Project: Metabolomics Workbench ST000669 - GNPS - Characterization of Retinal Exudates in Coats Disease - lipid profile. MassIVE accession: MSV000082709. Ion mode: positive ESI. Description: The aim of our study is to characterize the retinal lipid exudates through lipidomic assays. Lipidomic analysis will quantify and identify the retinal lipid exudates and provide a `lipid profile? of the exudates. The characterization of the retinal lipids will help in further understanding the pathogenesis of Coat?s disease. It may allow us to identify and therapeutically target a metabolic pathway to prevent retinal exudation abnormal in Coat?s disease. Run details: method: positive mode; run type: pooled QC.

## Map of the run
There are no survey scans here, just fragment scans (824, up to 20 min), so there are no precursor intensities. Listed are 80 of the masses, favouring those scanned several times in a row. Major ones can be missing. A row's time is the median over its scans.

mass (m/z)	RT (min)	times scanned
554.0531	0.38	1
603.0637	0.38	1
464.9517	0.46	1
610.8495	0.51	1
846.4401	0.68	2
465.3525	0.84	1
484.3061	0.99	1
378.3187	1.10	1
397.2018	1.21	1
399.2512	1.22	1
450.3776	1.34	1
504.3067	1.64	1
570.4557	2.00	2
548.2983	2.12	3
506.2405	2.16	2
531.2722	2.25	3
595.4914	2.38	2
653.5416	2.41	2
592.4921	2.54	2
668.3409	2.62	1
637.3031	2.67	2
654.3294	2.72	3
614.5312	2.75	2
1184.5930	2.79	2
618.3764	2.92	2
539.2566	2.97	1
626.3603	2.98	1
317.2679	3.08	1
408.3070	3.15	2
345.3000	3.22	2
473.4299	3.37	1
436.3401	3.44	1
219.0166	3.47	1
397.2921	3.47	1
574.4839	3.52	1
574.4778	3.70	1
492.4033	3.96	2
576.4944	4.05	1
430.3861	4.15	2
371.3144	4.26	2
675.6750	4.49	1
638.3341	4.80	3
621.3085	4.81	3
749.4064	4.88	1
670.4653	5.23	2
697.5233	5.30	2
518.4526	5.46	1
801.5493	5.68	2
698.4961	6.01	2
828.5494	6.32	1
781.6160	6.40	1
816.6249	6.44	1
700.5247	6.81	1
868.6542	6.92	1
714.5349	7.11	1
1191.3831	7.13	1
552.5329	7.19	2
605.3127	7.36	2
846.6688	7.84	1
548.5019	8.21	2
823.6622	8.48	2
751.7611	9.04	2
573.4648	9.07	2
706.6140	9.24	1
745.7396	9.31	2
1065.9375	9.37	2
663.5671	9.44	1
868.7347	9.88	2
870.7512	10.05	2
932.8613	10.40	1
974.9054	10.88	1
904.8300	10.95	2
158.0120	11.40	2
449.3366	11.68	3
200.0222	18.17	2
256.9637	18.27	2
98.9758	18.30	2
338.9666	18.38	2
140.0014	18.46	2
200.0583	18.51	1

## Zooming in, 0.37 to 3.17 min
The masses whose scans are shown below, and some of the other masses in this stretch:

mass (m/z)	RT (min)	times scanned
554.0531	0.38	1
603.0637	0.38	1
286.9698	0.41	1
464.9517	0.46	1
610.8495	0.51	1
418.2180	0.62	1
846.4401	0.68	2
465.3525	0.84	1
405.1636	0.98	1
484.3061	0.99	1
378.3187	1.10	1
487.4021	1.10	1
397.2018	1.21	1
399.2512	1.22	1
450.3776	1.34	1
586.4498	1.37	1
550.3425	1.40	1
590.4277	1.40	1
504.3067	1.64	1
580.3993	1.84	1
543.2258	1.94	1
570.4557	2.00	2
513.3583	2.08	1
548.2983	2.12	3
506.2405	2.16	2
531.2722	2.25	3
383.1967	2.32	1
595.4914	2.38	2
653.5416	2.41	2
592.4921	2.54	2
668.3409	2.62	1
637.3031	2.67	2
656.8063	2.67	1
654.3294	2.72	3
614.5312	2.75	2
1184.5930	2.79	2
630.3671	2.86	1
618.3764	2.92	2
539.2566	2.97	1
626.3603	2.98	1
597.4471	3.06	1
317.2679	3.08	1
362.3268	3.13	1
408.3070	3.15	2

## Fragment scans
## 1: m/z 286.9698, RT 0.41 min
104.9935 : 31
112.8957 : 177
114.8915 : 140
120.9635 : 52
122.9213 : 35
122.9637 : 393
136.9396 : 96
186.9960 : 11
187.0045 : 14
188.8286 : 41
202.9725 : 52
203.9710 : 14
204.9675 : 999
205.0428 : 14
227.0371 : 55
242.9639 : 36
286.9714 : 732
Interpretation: Reads as inorganic or metal-containing ion. (p = 0.80)

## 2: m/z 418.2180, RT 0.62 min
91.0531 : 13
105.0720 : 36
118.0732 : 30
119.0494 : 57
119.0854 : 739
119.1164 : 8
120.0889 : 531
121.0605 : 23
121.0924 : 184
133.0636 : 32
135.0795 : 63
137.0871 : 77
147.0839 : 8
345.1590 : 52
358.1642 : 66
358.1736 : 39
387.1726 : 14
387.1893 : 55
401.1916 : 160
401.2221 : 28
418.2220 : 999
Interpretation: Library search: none. Formula: undetermined. Losses from the precursor: NH3 to 401.1916. Small ions: 119.0854 C9H11+.

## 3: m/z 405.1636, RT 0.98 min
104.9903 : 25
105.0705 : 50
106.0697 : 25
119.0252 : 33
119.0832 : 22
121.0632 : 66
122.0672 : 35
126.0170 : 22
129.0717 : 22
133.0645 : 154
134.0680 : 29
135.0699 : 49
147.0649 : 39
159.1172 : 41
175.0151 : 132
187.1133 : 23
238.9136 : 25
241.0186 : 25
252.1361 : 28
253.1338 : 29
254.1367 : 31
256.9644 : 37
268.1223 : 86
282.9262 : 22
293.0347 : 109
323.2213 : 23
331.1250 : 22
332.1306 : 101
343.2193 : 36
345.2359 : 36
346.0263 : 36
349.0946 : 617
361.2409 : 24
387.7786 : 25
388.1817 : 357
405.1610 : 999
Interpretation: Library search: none. Formula: undetermined. Small ions: 159.1172 C12H15+, 105.0705 C8H9+.

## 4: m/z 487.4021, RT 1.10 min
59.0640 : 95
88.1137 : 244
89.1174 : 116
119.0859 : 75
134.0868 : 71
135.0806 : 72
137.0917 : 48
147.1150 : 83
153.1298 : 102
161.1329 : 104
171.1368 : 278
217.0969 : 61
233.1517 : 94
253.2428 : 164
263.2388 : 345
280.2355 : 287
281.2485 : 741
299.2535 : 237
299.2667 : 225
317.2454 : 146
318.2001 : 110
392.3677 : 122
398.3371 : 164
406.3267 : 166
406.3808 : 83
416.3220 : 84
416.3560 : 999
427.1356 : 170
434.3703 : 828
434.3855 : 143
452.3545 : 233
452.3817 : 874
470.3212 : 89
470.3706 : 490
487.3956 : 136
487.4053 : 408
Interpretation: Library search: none. Formula: undetermined. Small ions: 161.1329 C12H17+, 119.0859 C9H11+.

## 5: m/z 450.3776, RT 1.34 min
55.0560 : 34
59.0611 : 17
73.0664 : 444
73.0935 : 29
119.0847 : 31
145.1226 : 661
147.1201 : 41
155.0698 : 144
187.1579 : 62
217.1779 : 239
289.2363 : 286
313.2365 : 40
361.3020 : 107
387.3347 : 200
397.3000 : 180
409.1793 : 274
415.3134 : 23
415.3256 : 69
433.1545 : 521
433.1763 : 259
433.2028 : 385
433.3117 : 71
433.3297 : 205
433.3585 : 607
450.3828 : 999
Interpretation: The ion is C24H52NO6+. A better scan would help confirm this.

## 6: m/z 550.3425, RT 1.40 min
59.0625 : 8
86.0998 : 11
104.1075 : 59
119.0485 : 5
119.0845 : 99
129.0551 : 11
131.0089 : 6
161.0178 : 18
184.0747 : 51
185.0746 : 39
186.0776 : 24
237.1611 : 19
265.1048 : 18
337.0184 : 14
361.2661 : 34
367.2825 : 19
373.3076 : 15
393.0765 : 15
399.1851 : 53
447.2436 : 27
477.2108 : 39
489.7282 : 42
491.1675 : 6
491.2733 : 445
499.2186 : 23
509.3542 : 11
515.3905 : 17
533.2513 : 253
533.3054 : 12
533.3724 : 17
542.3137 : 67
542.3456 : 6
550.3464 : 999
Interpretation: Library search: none. Formula: undetermined. Losses from the precursor: C3H9N to 491.2733. Small ions: 104.1075 C5H14NO+.

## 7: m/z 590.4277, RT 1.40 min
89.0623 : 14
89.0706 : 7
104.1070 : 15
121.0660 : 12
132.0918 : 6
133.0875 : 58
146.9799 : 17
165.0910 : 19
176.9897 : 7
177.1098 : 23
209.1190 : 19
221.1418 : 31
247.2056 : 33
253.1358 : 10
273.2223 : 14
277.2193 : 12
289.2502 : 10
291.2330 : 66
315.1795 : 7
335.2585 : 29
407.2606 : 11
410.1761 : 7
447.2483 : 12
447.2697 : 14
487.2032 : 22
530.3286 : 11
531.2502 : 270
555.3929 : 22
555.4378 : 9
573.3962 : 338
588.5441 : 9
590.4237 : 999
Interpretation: Tentatively CCCCCCCCCc1ccc(OCCOCCOCCOCCOCCOCCOCCOCCO)cc1 (C31H56O9, [M+NH4]+). (p = 0.59).
Fragment ions:
- m/z 165.0910 C10H13O2+
- m/z 247.2056 C17H27O+
- m/z 273.2223 C19H29O+
- m/z 291.2330 C19H31O2+
- m/z 555.3929 C31H55O8+ (H2O + NH3 lost)
- m/z 573.3962 C31H57O9+ (NH3 lost)
- m/z 590.4237 C31H60NO9+ (precursor)
Possible structures for C31H56O9 [M+NH4]+ (probability):
- CCCCCCCCCc1ccc(OCCOCCOCCOCCOCCOCCOCCOCCO)cc1 59%
- CCCCC(CCCC)c1ccc(OCCOCCOCCOCCOCCOCCOCCOCCO)cc1 3%
- something else 38%

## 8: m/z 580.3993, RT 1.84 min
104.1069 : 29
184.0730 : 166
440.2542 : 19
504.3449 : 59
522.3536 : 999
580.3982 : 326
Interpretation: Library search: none. Candidate ion formulas, none certain: C36H54NO5+, score 0.21.

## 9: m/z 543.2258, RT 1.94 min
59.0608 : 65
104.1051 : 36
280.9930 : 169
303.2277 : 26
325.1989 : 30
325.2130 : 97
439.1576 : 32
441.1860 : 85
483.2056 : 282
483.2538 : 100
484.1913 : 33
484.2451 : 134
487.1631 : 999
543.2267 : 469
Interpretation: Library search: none. Formula: undetermined. Losses from the precursor: C4H8 to 487.1631, C2H4O2 to 483.2056. Small ions: 59.0608 C2H7N2+.

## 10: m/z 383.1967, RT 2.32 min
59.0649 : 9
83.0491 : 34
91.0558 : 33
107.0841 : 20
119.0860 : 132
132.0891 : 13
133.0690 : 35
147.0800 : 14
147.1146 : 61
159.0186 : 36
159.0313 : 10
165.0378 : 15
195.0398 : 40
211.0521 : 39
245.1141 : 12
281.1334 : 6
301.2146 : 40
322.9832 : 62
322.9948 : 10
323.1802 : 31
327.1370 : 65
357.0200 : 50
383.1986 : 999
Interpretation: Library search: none. Formula: undetermined. Losses from the precursor: C4H8 to 327.1370. Small ions: 119.0860 C9H11+.

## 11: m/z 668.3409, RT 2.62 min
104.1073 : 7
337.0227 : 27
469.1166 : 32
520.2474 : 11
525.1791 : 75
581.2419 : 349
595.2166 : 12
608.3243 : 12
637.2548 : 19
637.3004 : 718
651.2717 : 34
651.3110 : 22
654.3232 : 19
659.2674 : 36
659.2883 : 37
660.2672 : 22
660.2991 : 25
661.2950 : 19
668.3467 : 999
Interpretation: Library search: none. Candidate ion formulas, none certain: C37H50NO10+, score 0.23. Losses from the precursor: CH5N to 637.3004.

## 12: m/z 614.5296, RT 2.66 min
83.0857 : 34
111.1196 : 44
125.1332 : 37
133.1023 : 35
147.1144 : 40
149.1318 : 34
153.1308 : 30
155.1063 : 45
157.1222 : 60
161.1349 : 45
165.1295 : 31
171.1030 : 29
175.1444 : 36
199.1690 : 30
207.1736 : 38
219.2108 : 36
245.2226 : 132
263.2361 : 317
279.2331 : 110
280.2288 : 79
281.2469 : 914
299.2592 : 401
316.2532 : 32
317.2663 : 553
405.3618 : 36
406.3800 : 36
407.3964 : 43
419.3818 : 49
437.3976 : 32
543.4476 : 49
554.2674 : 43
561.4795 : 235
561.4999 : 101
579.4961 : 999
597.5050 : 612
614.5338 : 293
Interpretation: C36H72NO6+; most likely C36H68O6 as [M+NH4]+. No structure assigned. (p = 0.89).
Fragment ions:
- m/z 155.1063 C9H15O2+
- m/z 157.1222 C9H17O2+
- m/z 263.2361 C18H31O+
- m/z 279.2331 C18H31O2+
- m/z 280.2288 C17H30NO2+
- m/z 281.2469 C18H33O2+
- m/z 299.2592 C18H35O3+
- m/z 317.2663 C18H37O4+
- m/z 579.4961 C36H67O5+ (H2O + NH3 lost)
- m/z 597.5050 C36H69O6+ (NH3 lost)
- m/z 614.5338 C36H72NO6+ (precursor)

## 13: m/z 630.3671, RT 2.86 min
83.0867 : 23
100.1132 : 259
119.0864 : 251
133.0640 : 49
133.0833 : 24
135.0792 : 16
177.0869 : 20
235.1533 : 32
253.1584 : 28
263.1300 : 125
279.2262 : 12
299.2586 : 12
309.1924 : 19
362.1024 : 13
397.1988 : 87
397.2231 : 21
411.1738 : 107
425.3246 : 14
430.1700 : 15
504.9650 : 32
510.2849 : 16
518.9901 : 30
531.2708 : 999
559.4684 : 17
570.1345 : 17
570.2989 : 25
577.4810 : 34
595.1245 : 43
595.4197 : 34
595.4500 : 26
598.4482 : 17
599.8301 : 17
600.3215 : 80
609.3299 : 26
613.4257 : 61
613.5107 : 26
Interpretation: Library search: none. Formula: undetermined. Small ions: 119.0864 C9H11+, 100.1132 C6H14N+.

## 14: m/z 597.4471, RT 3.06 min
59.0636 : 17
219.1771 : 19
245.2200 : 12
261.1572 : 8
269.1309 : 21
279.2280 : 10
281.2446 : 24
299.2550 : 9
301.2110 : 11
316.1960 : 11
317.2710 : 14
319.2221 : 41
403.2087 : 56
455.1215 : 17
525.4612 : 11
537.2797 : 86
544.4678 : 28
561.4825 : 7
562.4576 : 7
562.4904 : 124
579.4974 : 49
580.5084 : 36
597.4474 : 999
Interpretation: The ion is C36H62NaO5+. This ion alone may not settle the call.

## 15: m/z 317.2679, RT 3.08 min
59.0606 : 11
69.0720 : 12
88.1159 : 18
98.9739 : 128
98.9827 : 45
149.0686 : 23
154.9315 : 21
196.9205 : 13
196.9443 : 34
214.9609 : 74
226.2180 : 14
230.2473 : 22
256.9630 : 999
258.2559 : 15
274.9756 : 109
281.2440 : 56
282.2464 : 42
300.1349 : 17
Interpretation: C18H37O4+; most likely C18H36O4 as [M+H]+. No structure assigned. Much of the strong signal is not assigned to this ion.

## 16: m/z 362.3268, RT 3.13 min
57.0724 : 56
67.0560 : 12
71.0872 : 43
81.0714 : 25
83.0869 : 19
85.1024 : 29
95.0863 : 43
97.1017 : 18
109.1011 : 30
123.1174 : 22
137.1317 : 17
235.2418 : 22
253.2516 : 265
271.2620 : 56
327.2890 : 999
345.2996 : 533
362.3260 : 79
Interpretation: Probably MG 17:0, C20H40O4, as [M+NH4]+. (p = 0.83).
Fragment ions:
- m/z 95.0863 C7H11+
- m/z 253.2516 C17H33O+
- m/z 271.2620 C17H35O2+ (C3H9NO2 lost)
- m/z 327.2890 C20H39O3+ (H2O + NH3 lost)
- m/z 345.2996 C20H41O4+ (NH3 lost)
- m/z 362.3260 C20H44NO4+ (precursor)

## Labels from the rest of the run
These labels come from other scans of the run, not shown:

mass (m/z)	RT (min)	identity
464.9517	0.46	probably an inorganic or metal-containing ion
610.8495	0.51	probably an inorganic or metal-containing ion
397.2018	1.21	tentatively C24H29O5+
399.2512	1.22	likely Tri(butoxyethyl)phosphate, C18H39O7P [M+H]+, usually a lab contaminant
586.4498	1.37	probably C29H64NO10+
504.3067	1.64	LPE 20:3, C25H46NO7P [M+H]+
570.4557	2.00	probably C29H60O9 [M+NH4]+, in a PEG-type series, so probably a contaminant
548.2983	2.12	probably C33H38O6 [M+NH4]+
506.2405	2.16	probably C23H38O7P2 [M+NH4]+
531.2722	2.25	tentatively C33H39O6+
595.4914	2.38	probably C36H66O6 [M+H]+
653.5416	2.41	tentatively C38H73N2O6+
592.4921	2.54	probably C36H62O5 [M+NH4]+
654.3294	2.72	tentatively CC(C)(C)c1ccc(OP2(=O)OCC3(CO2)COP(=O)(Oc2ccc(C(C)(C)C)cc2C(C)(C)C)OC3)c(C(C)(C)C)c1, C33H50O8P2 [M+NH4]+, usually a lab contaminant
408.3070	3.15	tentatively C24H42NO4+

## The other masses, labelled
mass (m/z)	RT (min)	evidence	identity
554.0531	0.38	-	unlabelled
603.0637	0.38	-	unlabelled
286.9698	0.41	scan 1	probably an inorganic or metal-containing ion
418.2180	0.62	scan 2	unlabelled
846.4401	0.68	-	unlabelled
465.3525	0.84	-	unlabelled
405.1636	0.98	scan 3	unlabelled
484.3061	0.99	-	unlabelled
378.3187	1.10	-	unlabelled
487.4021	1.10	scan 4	unlabelled
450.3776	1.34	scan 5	probably C24H52NO6+
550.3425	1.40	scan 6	unlabelled
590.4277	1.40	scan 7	tentatively CCCCCCCCCc1ccc(OCCOCCOCCOCCOCCOCCOCCOCCO)cc1, C31H56O9 [M+NH4]+, usually a lab contaminant
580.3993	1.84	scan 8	unlabelled
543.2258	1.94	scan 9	unlabelled
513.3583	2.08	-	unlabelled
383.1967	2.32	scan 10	unlabelled
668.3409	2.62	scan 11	unlabelled
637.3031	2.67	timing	probably [M+H]+ of the molecule that gives 654.3294 (C33H50O8P2), usually a lab contaminant
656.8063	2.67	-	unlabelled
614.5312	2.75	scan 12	probably C36H68O6 [M+NH4]+
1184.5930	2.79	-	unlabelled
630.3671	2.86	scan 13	unlabelled
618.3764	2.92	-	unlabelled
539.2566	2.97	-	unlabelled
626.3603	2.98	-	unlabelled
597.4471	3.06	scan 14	probably C36H62NaO5+
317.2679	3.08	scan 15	probably C18H36O4 [M+H]+ (the spectrum may be mixed)
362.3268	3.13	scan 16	likely MG 17:0, C20H40O4 [M+NH4]+

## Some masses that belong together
- At 2.72 min, 2 masses probably come from one molecule, tentatively CC(C)(C)c1ccc(OP2(=O)OCC3(CO2)COP(=O)(Oc2ccc(C(C)(C)C)cc2C(C)(C)C)OC3)c(C(C)(C)C)c1 (C33H50O8P2), usually a lab contaminant: 654.3294 [M+NH4]+ and 637.3031 [M+H]+.